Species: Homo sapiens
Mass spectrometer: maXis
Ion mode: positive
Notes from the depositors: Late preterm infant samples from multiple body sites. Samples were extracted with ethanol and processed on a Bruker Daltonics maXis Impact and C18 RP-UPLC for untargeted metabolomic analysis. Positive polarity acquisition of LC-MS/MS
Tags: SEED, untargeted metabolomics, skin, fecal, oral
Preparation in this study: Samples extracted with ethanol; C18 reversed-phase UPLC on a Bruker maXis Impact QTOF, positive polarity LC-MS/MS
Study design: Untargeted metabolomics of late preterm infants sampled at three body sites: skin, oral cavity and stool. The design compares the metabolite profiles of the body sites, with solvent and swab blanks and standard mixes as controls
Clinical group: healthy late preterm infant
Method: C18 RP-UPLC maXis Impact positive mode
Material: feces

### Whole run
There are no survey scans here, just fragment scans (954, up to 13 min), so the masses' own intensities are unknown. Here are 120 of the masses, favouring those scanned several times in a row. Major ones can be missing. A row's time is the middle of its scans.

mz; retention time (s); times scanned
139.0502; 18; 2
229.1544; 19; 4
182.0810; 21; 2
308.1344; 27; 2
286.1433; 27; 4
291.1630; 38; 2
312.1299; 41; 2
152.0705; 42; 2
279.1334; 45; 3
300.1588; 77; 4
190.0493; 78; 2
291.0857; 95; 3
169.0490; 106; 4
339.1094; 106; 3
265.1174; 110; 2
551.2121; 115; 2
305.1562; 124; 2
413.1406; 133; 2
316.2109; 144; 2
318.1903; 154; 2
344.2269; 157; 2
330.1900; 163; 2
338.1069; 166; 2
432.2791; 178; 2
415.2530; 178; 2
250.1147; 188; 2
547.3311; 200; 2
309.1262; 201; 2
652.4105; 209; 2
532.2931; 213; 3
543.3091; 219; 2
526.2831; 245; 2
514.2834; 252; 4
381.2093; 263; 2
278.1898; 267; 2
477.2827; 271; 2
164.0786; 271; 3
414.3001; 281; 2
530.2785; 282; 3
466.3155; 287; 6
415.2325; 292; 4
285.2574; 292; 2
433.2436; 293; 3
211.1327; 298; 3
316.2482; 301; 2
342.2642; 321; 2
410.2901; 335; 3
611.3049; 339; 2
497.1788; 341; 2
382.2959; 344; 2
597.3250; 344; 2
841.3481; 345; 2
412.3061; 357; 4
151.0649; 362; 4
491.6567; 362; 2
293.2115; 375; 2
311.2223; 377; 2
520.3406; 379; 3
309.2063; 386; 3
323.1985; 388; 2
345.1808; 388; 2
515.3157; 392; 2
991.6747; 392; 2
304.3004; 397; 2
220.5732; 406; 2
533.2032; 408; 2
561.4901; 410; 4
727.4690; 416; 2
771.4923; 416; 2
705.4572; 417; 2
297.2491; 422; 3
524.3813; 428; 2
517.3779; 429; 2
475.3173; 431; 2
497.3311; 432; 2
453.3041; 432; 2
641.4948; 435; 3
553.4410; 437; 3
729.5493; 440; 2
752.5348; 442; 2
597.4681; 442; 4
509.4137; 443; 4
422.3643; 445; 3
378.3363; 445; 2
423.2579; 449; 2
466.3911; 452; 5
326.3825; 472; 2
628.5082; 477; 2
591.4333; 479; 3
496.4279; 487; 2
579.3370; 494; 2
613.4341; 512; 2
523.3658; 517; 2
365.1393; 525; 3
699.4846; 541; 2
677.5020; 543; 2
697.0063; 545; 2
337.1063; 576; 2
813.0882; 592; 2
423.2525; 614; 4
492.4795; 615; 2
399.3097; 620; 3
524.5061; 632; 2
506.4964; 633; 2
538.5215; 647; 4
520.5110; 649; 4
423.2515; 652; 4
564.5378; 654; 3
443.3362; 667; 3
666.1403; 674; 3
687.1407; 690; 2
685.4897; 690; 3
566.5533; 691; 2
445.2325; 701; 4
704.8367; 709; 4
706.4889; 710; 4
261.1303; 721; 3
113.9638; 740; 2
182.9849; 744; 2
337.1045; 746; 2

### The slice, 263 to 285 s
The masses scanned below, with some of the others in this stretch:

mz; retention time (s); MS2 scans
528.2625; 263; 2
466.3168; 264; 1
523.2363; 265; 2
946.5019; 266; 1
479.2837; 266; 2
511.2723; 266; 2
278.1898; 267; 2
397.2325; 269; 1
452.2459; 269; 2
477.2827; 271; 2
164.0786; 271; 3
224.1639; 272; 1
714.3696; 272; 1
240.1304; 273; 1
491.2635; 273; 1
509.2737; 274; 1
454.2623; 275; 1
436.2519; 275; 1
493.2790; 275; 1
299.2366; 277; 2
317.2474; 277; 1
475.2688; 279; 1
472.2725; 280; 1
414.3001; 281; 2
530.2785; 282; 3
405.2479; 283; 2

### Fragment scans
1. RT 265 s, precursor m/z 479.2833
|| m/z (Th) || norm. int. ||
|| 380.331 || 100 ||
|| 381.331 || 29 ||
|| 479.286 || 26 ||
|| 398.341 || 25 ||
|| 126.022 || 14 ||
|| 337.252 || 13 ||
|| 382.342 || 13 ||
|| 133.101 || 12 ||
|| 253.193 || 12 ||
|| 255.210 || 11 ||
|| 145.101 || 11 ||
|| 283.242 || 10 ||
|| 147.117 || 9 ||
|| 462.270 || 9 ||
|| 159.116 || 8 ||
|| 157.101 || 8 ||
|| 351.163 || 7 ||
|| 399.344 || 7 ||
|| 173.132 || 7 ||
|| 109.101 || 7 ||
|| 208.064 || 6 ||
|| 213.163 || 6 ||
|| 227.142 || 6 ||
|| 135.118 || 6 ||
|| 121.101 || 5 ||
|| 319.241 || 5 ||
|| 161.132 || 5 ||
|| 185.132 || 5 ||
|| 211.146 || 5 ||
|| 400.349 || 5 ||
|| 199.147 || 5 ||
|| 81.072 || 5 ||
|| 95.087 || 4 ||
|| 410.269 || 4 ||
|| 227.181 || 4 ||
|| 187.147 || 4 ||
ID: Low-mass fragments fit 173.132 C13H17+, 147.117 C11H15+, 145.101 C11H13+, 135.118 C10H15+. Formula: undetermined. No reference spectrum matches.

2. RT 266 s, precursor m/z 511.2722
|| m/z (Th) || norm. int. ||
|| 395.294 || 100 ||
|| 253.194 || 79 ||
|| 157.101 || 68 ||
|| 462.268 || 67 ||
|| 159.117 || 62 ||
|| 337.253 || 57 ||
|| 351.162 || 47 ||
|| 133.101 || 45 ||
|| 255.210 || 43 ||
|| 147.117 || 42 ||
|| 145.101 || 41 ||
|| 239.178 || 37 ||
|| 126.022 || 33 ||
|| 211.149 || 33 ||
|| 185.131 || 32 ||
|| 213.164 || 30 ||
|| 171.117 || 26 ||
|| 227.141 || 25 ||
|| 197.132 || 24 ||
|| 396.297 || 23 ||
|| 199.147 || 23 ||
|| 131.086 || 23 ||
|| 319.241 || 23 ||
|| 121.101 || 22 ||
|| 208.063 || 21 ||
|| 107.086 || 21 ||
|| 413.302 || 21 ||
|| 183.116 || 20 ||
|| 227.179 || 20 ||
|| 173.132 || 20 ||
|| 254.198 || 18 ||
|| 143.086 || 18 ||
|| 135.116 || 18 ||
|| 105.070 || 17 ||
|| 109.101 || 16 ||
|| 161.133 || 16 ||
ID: Ion C27H43O7S+, likely [M+H]+ of C27H42O7S; structure open. Likely class: Steroids and steroid derivatives.
Peak formulas, by exact mass: m/z 413.302 C27H41O3+ (H2O4S lost); m/z 351.162 C19H27O4S+; m/z 337.253 C24H33O+; m/z 319.241 C24H31+; m/z 255.210 C19H27+; m/z 253.194 C19H25+; m/z 239.178 C18H23+; m/z 227.179 C17H23+; m/z 213.164 C16H21+; m/z 211.149 C16H19+; m/z 199.147 C15H19+; m/z 197.132 C15H17+; m/z 183.116 C14H15+; m/z 173.132 C13H17+; m/z 171.117 C13H15+; m/z 161.133 C12H17+; m/z 159.117 C12H15+; m/z 157.101 C12H13+; m/z 147.117 C11H15+; m/z 145.101 C11H13+; m/z 143.086 C11H11+; m/z 135.116 C10H15+; m/z 133.101 C10H13+; m/z 131.086 C10H11+; m/z 121.101 C9H13+; m/z 109.101 C8H13+; m/z 107.086 C8H11+; m/z 105.070 C8H9+

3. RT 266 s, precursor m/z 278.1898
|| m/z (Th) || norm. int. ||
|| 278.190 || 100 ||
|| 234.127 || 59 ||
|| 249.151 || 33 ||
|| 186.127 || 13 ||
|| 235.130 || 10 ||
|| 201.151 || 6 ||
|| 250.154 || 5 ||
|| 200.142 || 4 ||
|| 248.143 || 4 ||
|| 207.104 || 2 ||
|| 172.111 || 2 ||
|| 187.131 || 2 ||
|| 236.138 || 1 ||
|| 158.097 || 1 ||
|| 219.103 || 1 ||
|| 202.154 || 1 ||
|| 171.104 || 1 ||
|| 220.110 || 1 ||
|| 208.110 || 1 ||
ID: Tentative formulas, best first: C20H24N+, score 0.95. Top candidate: [M+H]+ of C20H23N. If C20H24N+: assigned product ions: 248.143 C18H18N+, 234.127 C17H16N+, 200.142 C14H18N+, 186.127 C13H16N+. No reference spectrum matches.

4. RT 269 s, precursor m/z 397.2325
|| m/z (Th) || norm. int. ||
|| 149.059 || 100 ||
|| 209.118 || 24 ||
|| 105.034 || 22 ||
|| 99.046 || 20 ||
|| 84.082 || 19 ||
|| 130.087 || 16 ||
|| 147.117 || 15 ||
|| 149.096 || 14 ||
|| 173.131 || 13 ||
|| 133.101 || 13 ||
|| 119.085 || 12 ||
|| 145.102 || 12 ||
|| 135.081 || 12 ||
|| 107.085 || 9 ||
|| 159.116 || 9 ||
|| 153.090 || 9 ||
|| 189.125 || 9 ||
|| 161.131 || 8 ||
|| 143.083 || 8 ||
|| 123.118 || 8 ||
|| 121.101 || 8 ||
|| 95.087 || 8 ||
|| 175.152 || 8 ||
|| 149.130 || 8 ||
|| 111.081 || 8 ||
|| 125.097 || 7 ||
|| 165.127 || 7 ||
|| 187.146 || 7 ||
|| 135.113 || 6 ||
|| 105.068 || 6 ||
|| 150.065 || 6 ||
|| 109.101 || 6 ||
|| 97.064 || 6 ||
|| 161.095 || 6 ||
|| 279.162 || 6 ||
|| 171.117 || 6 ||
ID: Low-mass fragments fit 171.117 C13H15+, 147.117 C11H15+, 145.102 C11H13+, 133.101 C10H13+, 123.118 C9H15+, 121.101 C9H13+, 119.085 C9H11+, 111.081 C7H11O+, 109.101 C8H13+, 95.087 C7H11+. Formula: undetermined. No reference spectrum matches.

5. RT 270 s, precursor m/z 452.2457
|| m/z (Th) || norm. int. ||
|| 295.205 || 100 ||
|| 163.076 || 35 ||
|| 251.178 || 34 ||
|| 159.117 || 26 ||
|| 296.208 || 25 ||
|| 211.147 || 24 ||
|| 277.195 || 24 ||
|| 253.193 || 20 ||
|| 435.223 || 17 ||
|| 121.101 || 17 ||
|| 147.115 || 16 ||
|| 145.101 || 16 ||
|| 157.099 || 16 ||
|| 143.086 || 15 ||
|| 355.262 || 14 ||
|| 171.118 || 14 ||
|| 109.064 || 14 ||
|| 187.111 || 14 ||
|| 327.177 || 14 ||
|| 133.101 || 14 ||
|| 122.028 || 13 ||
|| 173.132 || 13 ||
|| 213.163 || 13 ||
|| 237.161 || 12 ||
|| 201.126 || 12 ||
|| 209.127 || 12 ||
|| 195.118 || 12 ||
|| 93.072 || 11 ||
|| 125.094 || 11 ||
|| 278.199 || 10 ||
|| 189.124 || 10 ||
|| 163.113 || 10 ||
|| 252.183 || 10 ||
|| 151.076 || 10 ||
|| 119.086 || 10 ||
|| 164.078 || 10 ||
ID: Ion C24H38NO5S+, likely [M+H]+ of C24H37NO5S; structure open.
Peak formulas, by exact mass: m/z 435.223 C24H35O5S+ (NH3 lost); m/z 355.262 C24H35O2+ (H3NO3S lost); m/z 327.177 C21H27OS+; m/z 295.205 C21H27O+; m/z 277.195 C21H25+; m/z 253.193 C19H25+; m/z 251.178 C19H23+; m/z 213.163 C16H21+; m/z 211.147 C16H19+; m/z 201.126 C14H17O+; m/z 195.118 C15H15+; m/z 187.111 C13H15O+; m/z 173.132 C13H17+; m/z 171.118 C13H15+; m/z 163.113 C11H15O+; m/z 163.076 C10H11O2+; m/z 159.117 C12H15+; m/z 151.076 C9H11O2+; m/z 145.101 C11H13+; m/z 143.086 C11H11+; m/z 133.101 C10H13+; m/z 122.028 C3H8NO2S+; m/z 121.101 C9H13+; m/z 119.086 C9H11+; m/z 109.064 C7H9O+

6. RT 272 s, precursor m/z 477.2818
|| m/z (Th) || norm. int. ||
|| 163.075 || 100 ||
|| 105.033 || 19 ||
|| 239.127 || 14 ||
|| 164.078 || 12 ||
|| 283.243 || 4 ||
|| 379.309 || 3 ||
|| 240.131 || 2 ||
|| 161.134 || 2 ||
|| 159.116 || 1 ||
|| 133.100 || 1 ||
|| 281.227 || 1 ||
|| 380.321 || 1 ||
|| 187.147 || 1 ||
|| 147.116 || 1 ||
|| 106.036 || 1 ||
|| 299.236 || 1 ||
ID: Tentative formulas, best first: C22H41N2O9+, score 0.10. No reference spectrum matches.

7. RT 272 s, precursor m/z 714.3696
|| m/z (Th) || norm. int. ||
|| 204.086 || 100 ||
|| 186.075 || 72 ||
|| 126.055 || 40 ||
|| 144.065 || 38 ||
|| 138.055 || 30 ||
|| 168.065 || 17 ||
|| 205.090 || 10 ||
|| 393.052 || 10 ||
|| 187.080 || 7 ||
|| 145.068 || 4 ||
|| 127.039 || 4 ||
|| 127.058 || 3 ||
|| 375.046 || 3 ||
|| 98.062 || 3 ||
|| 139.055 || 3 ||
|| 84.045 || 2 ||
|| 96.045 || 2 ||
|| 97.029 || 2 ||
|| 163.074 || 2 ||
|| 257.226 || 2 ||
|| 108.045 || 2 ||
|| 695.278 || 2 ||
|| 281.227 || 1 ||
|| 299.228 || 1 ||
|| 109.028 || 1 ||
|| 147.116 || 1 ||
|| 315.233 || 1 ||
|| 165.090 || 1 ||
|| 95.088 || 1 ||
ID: Ion C35H56NO14+, likely [M+H]+ of C35H55NO14; structure open. Likely class: Steroids and steroid derivatives.
Peak formulas, by exact mass: m/z 204.086 C8H14NO5+; m/z 186.075 C8H12NO4+; m/z 168.065 C8H10NO3+; m/z 144.065 C6H10NO3+; m/z 138.055 C7H8NO2+; m/z 126.055 C6H8NO2+

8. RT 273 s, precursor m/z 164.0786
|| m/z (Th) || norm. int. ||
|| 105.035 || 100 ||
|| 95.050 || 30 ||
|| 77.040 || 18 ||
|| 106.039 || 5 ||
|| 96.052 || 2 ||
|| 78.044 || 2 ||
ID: Composition C10H11O2+; not identified further. What was isolated is the M+1 isotope of that ion.

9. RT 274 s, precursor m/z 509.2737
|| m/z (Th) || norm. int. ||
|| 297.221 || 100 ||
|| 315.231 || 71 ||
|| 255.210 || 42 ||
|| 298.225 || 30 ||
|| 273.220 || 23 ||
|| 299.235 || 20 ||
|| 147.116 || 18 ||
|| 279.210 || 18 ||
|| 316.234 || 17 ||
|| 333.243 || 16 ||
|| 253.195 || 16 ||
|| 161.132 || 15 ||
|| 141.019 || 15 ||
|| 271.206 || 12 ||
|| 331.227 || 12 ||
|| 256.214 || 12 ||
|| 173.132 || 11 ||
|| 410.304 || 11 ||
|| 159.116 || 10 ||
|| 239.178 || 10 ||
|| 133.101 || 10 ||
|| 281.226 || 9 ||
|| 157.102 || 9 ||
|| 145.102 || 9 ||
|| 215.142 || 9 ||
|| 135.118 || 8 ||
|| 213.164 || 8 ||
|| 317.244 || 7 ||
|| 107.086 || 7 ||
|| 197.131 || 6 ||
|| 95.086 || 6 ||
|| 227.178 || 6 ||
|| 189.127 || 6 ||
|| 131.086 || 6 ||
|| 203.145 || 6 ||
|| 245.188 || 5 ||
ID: Tentative composition C27H41O9+. This ion alone may not settle the call.
Peak formulas, by exact mass: m/z 333.243 C21H33O3+; m/z 331.227 C21H31O3+; m/z 315.231 C21H31O2+; m/z 299.235 C21H31O+; m/z 297.221 C21H29O+; m/z 281.226 C21H29+; m/z 279.210 C21H27+; m/z 273.220 C19H29O+; m/z 271.206 C19H27O+; m/z 255.210 C19H27+; m/z 253.195 C19H25+; m/z 245.188 C17H25O+; m/z 239.178 C18H23+; m/z 227.178 C17H23+; m/z 215.142 C15H19O+; m/z 213.164 C16H21+; m/z 203.145 C14H19O+; m/z 189.127 C13H17O+; m/z 173.132 C13H17+; m/z 161.132 C12H17+; m/z 159.116 C12H15+; m/z 157.102 C12H13+; m/z 147.116 C11H15+; m/z 145.102 C11H13+; m/z 141.019 C6H5O4+; m/z 135.118 C10H15+; m/z 133.101 C10H13+; m/z 131.086 C10H11+; m/z 107.086 C8H11+; m/z 95.086 C7H11+

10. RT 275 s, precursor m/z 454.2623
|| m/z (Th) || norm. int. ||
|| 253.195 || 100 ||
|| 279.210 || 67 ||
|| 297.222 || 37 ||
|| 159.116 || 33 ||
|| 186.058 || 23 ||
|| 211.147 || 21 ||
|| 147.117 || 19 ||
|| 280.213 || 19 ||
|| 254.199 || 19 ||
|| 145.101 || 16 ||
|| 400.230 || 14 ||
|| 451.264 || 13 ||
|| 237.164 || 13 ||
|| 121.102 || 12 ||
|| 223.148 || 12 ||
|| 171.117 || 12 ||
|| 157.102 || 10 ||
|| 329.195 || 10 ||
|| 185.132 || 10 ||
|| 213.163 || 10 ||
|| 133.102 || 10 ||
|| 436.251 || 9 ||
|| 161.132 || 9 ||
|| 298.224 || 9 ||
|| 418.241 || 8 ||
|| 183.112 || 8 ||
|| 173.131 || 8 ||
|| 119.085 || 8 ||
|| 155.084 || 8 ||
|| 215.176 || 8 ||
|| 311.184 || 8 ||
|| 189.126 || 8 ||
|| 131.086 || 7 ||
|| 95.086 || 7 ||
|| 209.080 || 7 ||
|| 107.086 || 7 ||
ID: Ion C24H40NO5S+, likely [M+H]+ of C24H39NO5S; structure open. Likely class: Steroids and steroid derivatives.
Peak formulas, by exact mass: m/z 436.251 C24H38NO4S+ (H2O lost); m/z 418.241 C24H36NO3S+ (2 H2O lost); m/z 400.230 C24H34NO2S+ (3 H2O lost); m/z 329.195 C21H29OS+; m/z 297.222 C21H29O+; m/z 279.210 C21H27+; m/z 253.195 C19H25+; m/z 237.164 C18H21+; m/z 223.148 C17H19+; m/z 213.163 C16H21+; m/z 211.147 C16H19+; m/z 209.080 C11H13O4+; m/z 189.126 C13H17O+; m/z 186.058 C8H12NO2S+; m/z 185.132 C14H17+; m/z 171.117 C13H15+; m/z 161.132 C12H17+; m/z 159.116 C12H15+; m/z 157.102 C12H13+; m/z 155.084 C12H11+; m/z 147.117 C11H15+; m/z 145.101 C11H13+; m/z 133.102 C10H13+; m/z 131.086 C10H11+; m/z 121.102 C9H13+; m/z 119.085 C9H11+; m/z 107.086 C8H11+; m/z 95.086 C7H11+

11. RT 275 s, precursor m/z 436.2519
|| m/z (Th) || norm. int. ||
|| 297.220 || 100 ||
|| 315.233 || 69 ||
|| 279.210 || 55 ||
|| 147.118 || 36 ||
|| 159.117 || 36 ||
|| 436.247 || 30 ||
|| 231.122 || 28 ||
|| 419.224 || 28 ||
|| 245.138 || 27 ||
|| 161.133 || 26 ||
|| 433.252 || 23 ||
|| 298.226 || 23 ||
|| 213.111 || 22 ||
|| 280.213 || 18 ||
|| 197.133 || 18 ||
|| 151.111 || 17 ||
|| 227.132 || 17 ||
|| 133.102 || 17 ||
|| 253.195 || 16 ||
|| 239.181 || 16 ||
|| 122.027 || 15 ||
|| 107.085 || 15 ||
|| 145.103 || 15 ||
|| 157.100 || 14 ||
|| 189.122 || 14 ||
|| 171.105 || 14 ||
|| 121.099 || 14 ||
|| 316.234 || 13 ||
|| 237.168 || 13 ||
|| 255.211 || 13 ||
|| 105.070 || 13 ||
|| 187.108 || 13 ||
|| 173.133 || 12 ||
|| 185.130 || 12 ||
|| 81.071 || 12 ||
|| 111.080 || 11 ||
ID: Appears at about the same time as scan 10, and together they fit one molecule, C24H39NO5S, as [M+H]+ there and [M+H-H2O]+ here. That would make the ion C24H38NO4S+.
Peak formulas, by exact mass: m/z 436.247 C24H38NO4S+ precursor; m/z 419.224 C24H35O4S+ (NH3 lost); m/z 297.220 C21H29O+; m/z 279.210 C21H27+; m/z 255.211 C19H27+; m/z 253.195 C19H25+; m/z 237.168 C15H25S+; m/z 213.111 C11H17O4+; m/z 197.133 C15H17+; m/z 173.133 C13H17+; m/z 161.133 C12H17+; m/z 159.117 C12H15+; m/z 151.111 C10H15O+; m/z 147.118 C11H15+; m/z 133.102 C10H13+; m/z 122.027 C3H8NO2S+; m/z 111.080 C7H11O+; m/z 107.085 C8H11+; m/z 105.070 C8H9+; m/z 81.071 C6H9+
Candidates for C24H37NO4S [M+H]+, with the chance of each: CC(=O)C1C(SCC(N)C(=O)O)CC2C3CC=C4CC(O)CCC4(C)C3CCC21C, p=0.54; none of these, p=0.46

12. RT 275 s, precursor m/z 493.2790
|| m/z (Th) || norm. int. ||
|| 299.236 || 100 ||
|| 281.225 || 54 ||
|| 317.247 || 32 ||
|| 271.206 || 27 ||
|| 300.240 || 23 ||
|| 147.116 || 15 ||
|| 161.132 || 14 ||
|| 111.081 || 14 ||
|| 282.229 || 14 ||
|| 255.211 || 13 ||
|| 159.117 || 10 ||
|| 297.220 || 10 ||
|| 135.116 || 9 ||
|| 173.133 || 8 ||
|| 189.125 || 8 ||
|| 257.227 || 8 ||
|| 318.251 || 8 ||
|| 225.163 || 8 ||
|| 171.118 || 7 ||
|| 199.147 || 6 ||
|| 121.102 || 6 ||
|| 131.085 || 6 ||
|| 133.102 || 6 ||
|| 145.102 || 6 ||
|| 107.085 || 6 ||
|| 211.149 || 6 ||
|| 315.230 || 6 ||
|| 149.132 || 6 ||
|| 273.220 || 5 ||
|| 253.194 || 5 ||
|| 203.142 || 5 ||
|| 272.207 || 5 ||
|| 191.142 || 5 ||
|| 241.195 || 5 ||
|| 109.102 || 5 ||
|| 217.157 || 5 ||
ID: Tentative composition C27H41O8+. Likely class: Steroids and steroid derivatives.
Peak formulas, by exact mass: m/z 317.247 C21H33O2+; m/z 315.230 C21H31O2+; m/z 299.236 C21H31O+; m/z 297.220 C21H29O+; m/z 281.225 C21H29+; m/z 273.220 C19H29O+; m/z 271.206 C19H27O+; m/z 257.227 C19H29+; m/z 255.211 C19H27+; m/z 253.194 C19H25+; m/z 241.195 C18H25+; m/z 225.163 C17H21+; m/z 211.149 C16H19+; m/z 203.142 C14H19O+; m/z 199.147 C15H19+; m/z 191.142 C13H19O+; m/z 173.133 C13H17+; m/z 171.118 C13H15+; m/z 161.132 C12H17+; m/z 159.117 C12H15+; m/z 149.132 C11H17+; m/z 147.116 C11H15+; m/z 145.102 C11H13+; m/z 135.116 C10H15+; m/z 133.102 C10H13+; m/z 131.085 C10H11+; m/z 121.102 C9H13+; m/z 111.081 C7H11O+; m/z 109.102 C8H13+; m/z 107.085 C8H11+
Candidates, with the chance of each: CC(=O)C1CCC2C3CC=C4CC(OC5OC(C(=O)O)C(O)C(O)C5O)CCC4(C)C3CCC12C as [M+H]+ (in silico), p=0.09; 17alpha-hydroxypregnanolone glucuronide, CC(=O)C1(O)CCC2C3CCC4CC(OC5OC(C(=O)O)C(O)C(O)C5O)CCC4(C)C3CCC21C as [M+H-H2O]+, p=0.03; none of these, p=0.88

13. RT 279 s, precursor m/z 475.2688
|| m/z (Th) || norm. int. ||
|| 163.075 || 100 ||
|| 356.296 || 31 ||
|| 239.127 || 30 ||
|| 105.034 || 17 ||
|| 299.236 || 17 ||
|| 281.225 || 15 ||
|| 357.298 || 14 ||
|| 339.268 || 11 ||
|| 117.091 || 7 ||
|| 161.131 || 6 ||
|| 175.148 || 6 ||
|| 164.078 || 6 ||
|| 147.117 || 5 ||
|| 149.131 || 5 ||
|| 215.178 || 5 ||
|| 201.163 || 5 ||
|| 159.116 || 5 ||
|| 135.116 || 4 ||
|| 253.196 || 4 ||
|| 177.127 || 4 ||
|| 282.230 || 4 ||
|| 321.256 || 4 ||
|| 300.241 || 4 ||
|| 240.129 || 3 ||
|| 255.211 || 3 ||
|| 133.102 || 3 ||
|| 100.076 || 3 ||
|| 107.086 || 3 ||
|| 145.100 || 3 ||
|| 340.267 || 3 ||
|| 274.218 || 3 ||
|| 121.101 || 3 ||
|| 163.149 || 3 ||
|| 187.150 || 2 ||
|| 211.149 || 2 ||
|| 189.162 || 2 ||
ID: Precursor loses C6H8O6 to 299.236. Low-mass fragments fit 147.117 C11H15+. Formula: undetermined. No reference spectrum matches.

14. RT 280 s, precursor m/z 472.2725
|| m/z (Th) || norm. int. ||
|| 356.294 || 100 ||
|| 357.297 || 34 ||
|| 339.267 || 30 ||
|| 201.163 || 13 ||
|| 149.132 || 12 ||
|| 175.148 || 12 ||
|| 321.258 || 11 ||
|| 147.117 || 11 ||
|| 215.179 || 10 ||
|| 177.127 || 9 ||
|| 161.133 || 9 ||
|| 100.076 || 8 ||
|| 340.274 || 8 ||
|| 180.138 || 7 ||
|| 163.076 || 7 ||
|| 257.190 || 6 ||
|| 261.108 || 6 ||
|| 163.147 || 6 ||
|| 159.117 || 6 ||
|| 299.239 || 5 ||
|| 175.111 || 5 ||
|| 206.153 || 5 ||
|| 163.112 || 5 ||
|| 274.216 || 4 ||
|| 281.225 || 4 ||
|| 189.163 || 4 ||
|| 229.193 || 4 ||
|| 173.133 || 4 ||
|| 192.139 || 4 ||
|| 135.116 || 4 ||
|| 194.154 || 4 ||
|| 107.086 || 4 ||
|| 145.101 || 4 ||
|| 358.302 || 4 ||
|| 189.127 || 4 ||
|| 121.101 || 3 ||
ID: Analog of Ursodeoxycholic acid 3-sulfate (CC(CCC(=O)O)C1CCC2C3C(O)CC4CC(OS(=O)(=O)O)CCC4(C)C3CCC12C); mass difference -0.9840, +HN -O. 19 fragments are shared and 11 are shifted. Formula C24H41NO6S, [M+H]+. The link is tentative.
Peak formulas, by exact mass: m/z 274.216 C18H28NO+; m/z 229.193 C17H25+; m/z 215.179 C16H23+; m/z 206.153 C13H20NO+; m/z 201.163 C15H21+; m/z 194.154 C12H20NO+; m/z 192.139 C12H18NO+; m/z 189.163 C14H21+; m/z 180.138 C11H18NO+; m/z 177.127 C12H17O+; m/z 175.148 C13H19+; m/z 163.147 C12H19+; m/z 161.133 C12H17+; m/z 159.117 C12H15+; m/z 149.132 C11H17+; m/z 147.117 C11H15+; m/z 135.116 C10H15+; m/z 121.101 C9H13+; m/z 107.086 C8H11+

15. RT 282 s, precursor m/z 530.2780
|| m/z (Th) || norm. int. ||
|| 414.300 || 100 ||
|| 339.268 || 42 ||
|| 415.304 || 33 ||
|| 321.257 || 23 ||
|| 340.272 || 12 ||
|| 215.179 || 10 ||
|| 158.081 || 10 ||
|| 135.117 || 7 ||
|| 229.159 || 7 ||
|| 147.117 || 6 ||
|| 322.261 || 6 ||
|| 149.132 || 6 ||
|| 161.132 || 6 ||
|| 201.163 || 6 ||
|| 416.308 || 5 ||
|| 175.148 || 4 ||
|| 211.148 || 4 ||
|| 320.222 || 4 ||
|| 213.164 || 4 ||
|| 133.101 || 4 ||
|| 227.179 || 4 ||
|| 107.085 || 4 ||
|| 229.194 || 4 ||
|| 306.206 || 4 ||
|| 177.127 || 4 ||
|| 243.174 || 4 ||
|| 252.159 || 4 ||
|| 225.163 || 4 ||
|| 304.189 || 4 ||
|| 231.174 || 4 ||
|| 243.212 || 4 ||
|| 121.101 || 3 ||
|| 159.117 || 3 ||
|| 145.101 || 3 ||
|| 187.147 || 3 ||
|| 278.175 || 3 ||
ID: Composition C26H44NO8S+; not identified further. Likely class: Steroids and steroid derivatives.
Peak formulas, by exact mass: m/z 339.268 C24H35O+; m/z 321.257 C24H33+; m/z 320.222 C19H30NO3+; m/z 229.159 C16H21O+; m/z 215.179 C16H23+; m/z 213.164 C16H21+; m/z 211.148 C16H19+; m/z 201.163 C15H21+; m/z 175.148 C13H19+; m/z 161.132 C12H17+; m/z 158.081 C7H12NO3+; m/z 149.132 C11H17+; m/z 147.117 C11H15+; m/z 135.117 C10H15+; m/z 133.101 C10H13+

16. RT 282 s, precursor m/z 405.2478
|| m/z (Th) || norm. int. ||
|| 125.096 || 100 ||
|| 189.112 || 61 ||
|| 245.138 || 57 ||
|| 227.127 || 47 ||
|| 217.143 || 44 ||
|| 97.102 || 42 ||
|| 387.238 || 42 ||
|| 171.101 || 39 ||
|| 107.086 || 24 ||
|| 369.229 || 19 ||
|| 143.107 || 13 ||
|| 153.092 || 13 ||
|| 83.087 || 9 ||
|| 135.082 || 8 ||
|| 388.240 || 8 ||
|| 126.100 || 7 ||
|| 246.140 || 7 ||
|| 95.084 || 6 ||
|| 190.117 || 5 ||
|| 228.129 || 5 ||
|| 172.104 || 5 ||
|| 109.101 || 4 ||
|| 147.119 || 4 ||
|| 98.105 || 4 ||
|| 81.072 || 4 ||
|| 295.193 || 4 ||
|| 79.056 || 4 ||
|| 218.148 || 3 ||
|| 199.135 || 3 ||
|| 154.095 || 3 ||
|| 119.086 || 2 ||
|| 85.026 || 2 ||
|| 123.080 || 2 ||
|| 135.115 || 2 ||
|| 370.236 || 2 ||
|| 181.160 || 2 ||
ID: Tentative composition C20H37O8+.
Peak formulas, by exact mass: m/z 387.238 C20H35O7+ (H2O lost); m/z 369.229 C20H33O6+ (2 H2O lost); m/z 245.138 C12H21O5+; m/z 227.127 C12H19O4+; m/z 217.143 C11H21O4+; m/z 189.112 C9H17O4+; m/z 171.101 C9H15O3+; m/z 153.092 C9H13O2+; m/z 143.107 C8H15O2+; m/z 125.096 C8H13O+; m/z 109.101 C8H13+; m/z 107.086 C8H11+; m/z 97.102 C7H13+; m/z 95.084 C7H11+; m/z 83.087 C6H11+

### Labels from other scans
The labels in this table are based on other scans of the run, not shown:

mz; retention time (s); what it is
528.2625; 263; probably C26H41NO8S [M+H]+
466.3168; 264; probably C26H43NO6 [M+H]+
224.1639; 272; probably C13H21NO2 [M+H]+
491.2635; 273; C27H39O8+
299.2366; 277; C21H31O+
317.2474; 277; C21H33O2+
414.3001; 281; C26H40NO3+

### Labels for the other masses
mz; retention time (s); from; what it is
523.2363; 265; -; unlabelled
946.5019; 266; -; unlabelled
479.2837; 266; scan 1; unlabelled
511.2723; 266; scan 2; probably C27H42O7S [M+H]+
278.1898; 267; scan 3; unlabelled
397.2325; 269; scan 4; unlabelled
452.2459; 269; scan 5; probably C24H37NO5S [M+H]+
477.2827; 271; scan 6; unlabelled
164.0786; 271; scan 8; perhaps an isotope peak of C10H11O2+
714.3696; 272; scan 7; probably C35H55NO14 [M+H]+
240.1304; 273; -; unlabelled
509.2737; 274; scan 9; tentatively C27H41O9+
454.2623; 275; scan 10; probably C24H39NO5S [M+H]+
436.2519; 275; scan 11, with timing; probably [M+H-H2O]+ of the molecule that gives 454.2623 (C24H39NO5S)
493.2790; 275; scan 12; tentatively C27H41O8+
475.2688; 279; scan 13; unlabelled
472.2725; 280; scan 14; probably C24H41NO6S [M+H]+
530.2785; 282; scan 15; C26H44NO8S+
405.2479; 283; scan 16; tentatively C20H37O8+

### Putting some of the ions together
- At 275 s, 2 masses probably come from one molecule, C24H39NO5S: 454.2623 [M+H]+ and 436.2519 [M+H-H2O]+.